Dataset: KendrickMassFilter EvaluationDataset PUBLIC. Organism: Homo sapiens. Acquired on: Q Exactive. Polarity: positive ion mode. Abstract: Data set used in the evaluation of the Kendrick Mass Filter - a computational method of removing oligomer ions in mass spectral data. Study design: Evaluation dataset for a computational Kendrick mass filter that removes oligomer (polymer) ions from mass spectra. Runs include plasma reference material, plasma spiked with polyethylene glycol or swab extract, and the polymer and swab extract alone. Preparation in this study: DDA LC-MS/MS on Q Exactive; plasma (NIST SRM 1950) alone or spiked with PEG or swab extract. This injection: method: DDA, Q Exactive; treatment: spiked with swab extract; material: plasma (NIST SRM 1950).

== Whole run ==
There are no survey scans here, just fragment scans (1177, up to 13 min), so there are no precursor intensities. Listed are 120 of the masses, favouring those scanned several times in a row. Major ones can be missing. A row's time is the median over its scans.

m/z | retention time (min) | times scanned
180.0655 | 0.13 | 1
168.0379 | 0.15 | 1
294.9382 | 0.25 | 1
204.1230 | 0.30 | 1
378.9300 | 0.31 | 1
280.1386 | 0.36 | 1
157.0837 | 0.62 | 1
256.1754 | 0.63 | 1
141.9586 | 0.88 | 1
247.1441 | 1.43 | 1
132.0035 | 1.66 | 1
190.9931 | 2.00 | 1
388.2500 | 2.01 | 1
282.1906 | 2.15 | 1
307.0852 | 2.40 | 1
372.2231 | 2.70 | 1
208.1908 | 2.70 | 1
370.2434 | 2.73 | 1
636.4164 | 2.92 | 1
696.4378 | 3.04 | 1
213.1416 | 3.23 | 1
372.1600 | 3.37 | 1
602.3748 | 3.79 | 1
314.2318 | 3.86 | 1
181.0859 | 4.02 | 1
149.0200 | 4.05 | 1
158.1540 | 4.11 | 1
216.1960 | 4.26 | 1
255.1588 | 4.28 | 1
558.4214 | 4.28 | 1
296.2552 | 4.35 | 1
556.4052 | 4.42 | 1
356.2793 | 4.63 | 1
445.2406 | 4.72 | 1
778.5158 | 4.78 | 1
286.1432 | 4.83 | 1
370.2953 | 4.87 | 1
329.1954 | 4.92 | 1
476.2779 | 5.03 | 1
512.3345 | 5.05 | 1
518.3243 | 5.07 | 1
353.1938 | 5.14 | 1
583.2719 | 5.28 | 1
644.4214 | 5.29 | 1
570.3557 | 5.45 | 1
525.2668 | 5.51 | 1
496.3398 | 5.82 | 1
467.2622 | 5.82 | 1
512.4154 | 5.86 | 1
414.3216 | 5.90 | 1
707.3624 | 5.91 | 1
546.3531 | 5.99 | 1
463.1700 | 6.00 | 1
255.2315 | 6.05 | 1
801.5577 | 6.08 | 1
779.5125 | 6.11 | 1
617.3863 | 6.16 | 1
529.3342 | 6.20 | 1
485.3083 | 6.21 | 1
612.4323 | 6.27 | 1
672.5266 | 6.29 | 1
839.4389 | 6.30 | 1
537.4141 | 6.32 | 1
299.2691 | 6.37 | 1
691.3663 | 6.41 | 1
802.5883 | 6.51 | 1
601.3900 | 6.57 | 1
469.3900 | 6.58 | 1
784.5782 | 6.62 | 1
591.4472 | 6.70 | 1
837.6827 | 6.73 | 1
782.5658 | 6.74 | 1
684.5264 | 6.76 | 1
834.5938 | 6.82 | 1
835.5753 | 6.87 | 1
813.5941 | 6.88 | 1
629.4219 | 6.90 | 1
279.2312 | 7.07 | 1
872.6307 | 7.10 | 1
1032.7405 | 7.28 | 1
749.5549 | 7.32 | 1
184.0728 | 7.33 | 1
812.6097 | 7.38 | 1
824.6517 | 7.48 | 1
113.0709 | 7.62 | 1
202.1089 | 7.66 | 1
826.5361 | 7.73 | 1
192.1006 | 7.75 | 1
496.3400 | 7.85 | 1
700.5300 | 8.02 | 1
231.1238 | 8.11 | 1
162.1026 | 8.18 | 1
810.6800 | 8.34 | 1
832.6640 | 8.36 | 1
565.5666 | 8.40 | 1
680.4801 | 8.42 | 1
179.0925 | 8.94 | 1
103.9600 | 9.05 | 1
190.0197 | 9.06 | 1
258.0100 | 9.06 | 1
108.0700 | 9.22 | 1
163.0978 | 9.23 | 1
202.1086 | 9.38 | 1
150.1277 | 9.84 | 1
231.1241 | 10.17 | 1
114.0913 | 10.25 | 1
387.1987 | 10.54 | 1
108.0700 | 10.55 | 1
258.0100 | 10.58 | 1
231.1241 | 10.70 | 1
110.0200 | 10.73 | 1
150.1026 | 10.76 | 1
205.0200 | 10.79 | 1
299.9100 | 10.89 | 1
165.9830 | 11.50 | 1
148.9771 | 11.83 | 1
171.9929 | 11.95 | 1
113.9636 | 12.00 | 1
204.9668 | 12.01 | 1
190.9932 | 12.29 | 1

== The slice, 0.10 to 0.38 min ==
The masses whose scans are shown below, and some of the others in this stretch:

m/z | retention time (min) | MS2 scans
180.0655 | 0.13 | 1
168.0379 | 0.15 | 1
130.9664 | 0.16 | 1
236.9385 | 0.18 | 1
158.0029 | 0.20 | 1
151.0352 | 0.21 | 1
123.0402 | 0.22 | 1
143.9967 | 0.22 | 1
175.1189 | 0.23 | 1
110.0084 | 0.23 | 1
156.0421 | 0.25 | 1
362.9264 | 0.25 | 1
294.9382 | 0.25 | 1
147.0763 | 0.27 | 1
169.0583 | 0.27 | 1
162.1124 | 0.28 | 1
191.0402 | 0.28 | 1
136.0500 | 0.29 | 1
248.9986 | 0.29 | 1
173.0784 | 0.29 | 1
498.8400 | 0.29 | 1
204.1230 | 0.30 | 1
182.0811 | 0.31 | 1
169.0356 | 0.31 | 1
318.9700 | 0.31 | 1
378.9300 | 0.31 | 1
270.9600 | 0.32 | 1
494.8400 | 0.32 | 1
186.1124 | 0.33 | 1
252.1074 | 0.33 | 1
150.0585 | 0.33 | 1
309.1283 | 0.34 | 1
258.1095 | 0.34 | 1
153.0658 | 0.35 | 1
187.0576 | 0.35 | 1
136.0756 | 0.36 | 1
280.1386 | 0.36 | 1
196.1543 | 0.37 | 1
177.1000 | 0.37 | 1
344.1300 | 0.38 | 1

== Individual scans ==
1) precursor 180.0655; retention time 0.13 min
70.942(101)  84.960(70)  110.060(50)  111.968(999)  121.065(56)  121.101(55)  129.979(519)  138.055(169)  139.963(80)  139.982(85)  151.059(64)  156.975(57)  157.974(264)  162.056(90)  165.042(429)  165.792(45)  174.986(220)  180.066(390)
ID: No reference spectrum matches. No formula scored well. Precursor loses C2H2O to 138.055. Small ions: 138.055 C7H8NO2+, 121.065 C8H9O+.

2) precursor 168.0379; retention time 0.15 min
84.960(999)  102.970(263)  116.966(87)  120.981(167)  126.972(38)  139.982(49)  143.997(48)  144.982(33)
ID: Reads as inorganic or metal-containing ion. Confidence 0.80.

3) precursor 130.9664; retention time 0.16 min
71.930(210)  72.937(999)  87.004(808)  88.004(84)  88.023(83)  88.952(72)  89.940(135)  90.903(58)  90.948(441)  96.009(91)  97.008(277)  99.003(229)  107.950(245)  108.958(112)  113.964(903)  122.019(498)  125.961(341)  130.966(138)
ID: Probably not a sample metabolite as such: iron adduct ion, FeC2H5NO2+. Confidence 0.97.

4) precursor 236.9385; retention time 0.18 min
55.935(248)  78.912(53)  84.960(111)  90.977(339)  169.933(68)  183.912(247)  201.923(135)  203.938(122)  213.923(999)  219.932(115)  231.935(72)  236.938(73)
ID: Reads as inorganic or metal-containing ion. Confidence 0.80.

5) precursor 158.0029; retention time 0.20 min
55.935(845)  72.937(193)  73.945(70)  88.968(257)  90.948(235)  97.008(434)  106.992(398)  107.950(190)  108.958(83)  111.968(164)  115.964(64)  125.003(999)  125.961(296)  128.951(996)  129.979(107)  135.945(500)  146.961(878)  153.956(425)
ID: Reads as inorganic or metal-containing ion. Confidence 0.80.

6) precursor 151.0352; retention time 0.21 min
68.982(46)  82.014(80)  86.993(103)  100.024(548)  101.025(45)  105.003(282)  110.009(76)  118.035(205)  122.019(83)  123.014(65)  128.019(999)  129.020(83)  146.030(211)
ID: Probably not a sample metabolite as such: magnesium adduct ion, MgC5H7N2O2+. Confidence 0.79.

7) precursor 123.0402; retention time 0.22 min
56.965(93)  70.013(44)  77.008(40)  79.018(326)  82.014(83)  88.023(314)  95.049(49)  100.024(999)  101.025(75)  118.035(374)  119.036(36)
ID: Probably not a sample metabolite as such: magnesium adduct ion, MgC4H7N2O+. This scan alone may not settle the call. Confidence 0.90.

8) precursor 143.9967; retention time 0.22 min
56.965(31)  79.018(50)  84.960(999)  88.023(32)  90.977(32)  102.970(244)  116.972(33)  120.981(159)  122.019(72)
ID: Reads as inorganic or metal-containing ion. Confidence 0.80.

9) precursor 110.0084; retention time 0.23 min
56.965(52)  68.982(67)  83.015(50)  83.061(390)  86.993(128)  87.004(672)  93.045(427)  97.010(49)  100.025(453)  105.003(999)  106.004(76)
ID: Probably not a sample metabolite as such: magnesium adduct ion, MgC3H4NO2+. Confidence 0.79.

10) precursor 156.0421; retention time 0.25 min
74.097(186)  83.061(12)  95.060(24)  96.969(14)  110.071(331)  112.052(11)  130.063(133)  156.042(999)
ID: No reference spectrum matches. No formula scored well.

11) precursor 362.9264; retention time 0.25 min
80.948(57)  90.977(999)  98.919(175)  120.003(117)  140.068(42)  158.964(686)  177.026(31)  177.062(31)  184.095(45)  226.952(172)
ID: Reads as salt cluster ion. Confidence 0.80.

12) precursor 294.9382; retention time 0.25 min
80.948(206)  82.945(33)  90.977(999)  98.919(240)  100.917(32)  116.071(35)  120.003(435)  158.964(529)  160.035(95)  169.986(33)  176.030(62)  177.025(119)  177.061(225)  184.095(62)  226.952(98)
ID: Reads as salt cluster ion. Confidence 0.97.

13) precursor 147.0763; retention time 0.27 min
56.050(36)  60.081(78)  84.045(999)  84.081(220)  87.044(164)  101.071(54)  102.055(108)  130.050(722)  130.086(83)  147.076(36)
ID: [M+H]+ of Glutamine (C5H10N2O3); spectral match. C(CC(=N)O)C(N)C(=O)O.
Annotated peaks: 56.050 C3H6N+ loss of C2H5NO3 | 84.045 C4H6NO+ loss of CH5NO2 | 101.071 C4H9N2O+ loss of CH2O2 | 102.055 C4H8NO2+ loss of CH3NO | 130.050 C5H8NO3+ loss of NH3 | 147.076 C5H11N2O3+ (precursor)

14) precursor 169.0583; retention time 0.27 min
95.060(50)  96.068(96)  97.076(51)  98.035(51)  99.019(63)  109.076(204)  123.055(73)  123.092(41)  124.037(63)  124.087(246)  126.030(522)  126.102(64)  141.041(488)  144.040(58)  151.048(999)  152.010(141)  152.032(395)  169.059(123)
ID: Elutes with scan 13, and the two masses fit one molecule, C5H10N2O3, as [M+H]+ there and [M+Na]+ here. Likely Glutamine, NC(=O)CCC(N)C(=O)O (C5H10N2O3, [M+Na]+).

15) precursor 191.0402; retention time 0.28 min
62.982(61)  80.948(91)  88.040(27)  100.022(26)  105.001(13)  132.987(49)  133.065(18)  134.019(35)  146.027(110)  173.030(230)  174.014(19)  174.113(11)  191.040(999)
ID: Elutes with scan 13, and together they fit one molecule, C5H10N2O3, as [M+H]+ there and [M+2Na-H]+ here. From this scan alone: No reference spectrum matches. No formula scored well. Precursor loses H2O to 173.030.

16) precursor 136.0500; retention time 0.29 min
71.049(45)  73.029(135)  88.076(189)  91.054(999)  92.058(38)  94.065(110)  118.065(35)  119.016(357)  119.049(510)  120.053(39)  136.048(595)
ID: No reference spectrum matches. No formula scored well. Small ions: 91.054 C7H7+, 73.029 C3H5O2+.

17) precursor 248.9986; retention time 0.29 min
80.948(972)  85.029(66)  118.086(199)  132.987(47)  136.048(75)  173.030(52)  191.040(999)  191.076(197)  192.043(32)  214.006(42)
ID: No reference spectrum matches. No formula scored well.

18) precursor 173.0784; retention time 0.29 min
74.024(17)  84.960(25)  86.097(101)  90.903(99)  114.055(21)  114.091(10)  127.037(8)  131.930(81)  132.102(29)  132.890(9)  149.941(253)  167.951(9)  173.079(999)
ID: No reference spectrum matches. No formula scored well. Small ions: 114.055 C5H8NO2+.

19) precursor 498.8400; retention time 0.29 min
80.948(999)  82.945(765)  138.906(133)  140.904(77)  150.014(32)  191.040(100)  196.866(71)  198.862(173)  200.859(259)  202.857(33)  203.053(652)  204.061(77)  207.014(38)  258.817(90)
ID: Reads as inorganic or metal-containing ion. Confidence 0.80.

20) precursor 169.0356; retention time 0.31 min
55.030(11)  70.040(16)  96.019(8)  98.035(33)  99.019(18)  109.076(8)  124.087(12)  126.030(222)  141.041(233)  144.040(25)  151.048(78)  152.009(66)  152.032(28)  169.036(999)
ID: Likely Uric acid, O=c1[nH]c(=O)c2[nH]c(O)nc2[nH]1 (C5H4N4O3, [M+H]+). Confidence 0.87. Likely class: Imidazopyrimidines.
Structure candidates for C5H4N4O3 [M+H]+, most likely first: 0.87 Uric acid, O=c1[nH]c(=O)c2[nH]c(O)nc2[nH]1 | 0.04 2,4-dihydro-1H-pyrazolo[4,3-d]pyrimidine-3,5,7-trione, O=c1[nH]c(=O)c2[nH][nH]c(=O)c2[nH]1 | 0.09 something else
Annotated peaks: 55.030 C2H3N2+ loss of C3H2N2O3 | 98.035 C3H4N3O+ loss of C2HNO2 | 99.019 C3H3N2O2+ loss of C2H2N2O | 126.030 C4H4N3O2+ loss of HNCO | 141.041 C4H5N4O2+ loss of CO | 169.036 C5H5N4O3+ (precursor)

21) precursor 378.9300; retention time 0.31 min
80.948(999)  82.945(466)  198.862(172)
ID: Reads as inorganic or metal-containing ion. Confidence 0.80.

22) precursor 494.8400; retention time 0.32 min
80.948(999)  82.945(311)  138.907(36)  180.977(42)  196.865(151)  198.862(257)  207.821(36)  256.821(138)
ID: Reads as inorganic or metal-containing ion. Confidence 0.80.

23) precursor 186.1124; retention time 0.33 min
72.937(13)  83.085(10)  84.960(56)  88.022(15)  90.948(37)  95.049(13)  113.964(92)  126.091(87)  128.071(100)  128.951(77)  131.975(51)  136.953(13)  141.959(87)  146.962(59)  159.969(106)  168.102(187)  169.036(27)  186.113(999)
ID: Ion C9H16NO3+, likely [M+H]+ of C9H15NO3; structure open.

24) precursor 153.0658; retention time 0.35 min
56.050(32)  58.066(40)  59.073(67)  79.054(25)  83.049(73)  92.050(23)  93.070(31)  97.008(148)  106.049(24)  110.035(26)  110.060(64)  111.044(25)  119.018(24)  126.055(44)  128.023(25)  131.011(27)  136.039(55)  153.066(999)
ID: Ion C7H9N2O2+, likely [M+H]+ of C7H8N2O2; structure open.

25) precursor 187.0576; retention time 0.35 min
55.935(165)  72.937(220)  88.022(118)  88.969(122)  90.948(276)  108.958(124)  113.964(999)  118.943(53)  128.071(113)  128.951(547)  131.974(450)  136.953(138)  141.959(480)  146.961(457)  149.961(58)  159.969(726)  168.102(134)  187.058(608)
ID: Tentative composition C6H12NaO5+. This spectrum alone may not be enough to confirm it. Much of the strong signal is not assigned to this ion.

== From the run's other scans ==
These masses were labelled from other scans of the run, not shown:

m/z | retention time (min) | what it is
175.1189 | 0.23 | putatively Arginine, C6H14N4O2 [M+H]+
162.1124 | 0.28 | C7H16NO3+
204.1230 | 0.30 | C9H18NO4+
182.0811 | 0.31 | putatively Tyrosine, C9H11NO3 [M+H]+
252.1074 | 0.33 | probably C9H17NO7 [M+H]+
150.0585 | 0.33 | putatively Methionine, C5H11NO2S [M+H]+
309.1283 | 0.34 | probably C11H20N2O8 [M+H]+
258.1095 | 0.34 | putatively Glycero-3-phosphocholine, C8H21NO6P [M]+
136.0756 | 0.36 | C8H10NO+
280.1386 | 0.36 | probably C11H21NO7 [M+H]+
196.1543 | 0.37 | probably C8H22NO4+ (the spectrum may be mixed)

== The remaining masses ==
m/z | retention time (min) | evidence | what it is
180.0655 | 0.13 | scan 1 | unknown
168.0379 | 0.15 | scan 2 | probably an inorganic or metal-containing ion
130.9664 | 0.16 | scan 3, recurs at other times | probably an iron adduct ion (perhaps background, or a peak's tail)
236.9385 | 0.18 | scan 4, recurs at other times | probably an inorganic or metal-containing ion (perhaps background, or a peak's tail)
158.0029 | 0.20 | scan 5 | probably an inorganic or metal-containing ion
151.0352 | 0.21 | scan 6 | probably a magnesium adduct ion
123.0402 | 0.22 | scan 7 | probably a magnesium adduct ion
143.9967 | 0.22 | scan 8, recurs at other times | probably an inorganic or metal-containing ion (perhaps background, or a peak's tail)
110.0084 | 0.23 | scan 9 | probably a magnesium adduct ion
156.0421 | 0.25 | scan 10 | unknown
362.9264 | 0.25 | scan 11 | probably a salt cluster ion
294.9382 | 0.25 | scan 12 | probably a salt cluster ion
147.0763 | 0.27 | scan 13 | putatively Glutamine, C5H10N2O3 [M+H]+
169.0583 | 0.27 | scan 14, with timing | probably [M+Na]+ of the molecule that gives 147.0763 (putatively Glutamine)
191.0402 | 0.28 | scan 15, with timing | probably [M+2Na-H]+ of the molecule that gives 147.0763 (putatively Glutamine)
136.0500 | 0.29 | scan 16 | unknown
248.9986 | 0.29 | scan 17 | unknown
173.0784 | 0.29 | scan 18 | unknown
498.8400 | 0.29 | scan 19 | probably an inorganic or metal-containing ion
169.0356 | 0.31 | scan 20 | likely Uric acid, C5H4N4O3 [M+H]+
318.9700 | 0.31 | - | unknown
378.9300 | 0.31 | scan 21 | probably an inorganic or metal-containing ion
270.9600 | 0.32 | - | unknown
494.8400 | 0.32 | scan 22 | probably an inorganic or metal-containing ion
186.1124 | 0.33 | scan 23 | probably C9H15NO3 [M+H]+
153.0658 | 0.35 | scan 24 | probably C7H8N2O2 [M+H]+
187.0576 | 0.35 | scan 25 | tentatively C6H12NaO5+ (the spectrum may be mixed)
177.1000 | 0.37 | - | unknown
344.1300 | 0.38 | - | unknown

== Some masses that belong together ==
- At 0.27 min, 3 masses probably come from one molecule, putatively Glutamine (C5H10N2O3): 147.0763 [M+H]+, 169.0583 [M+Na]+ and 191.0402 [M+2Na-H]+.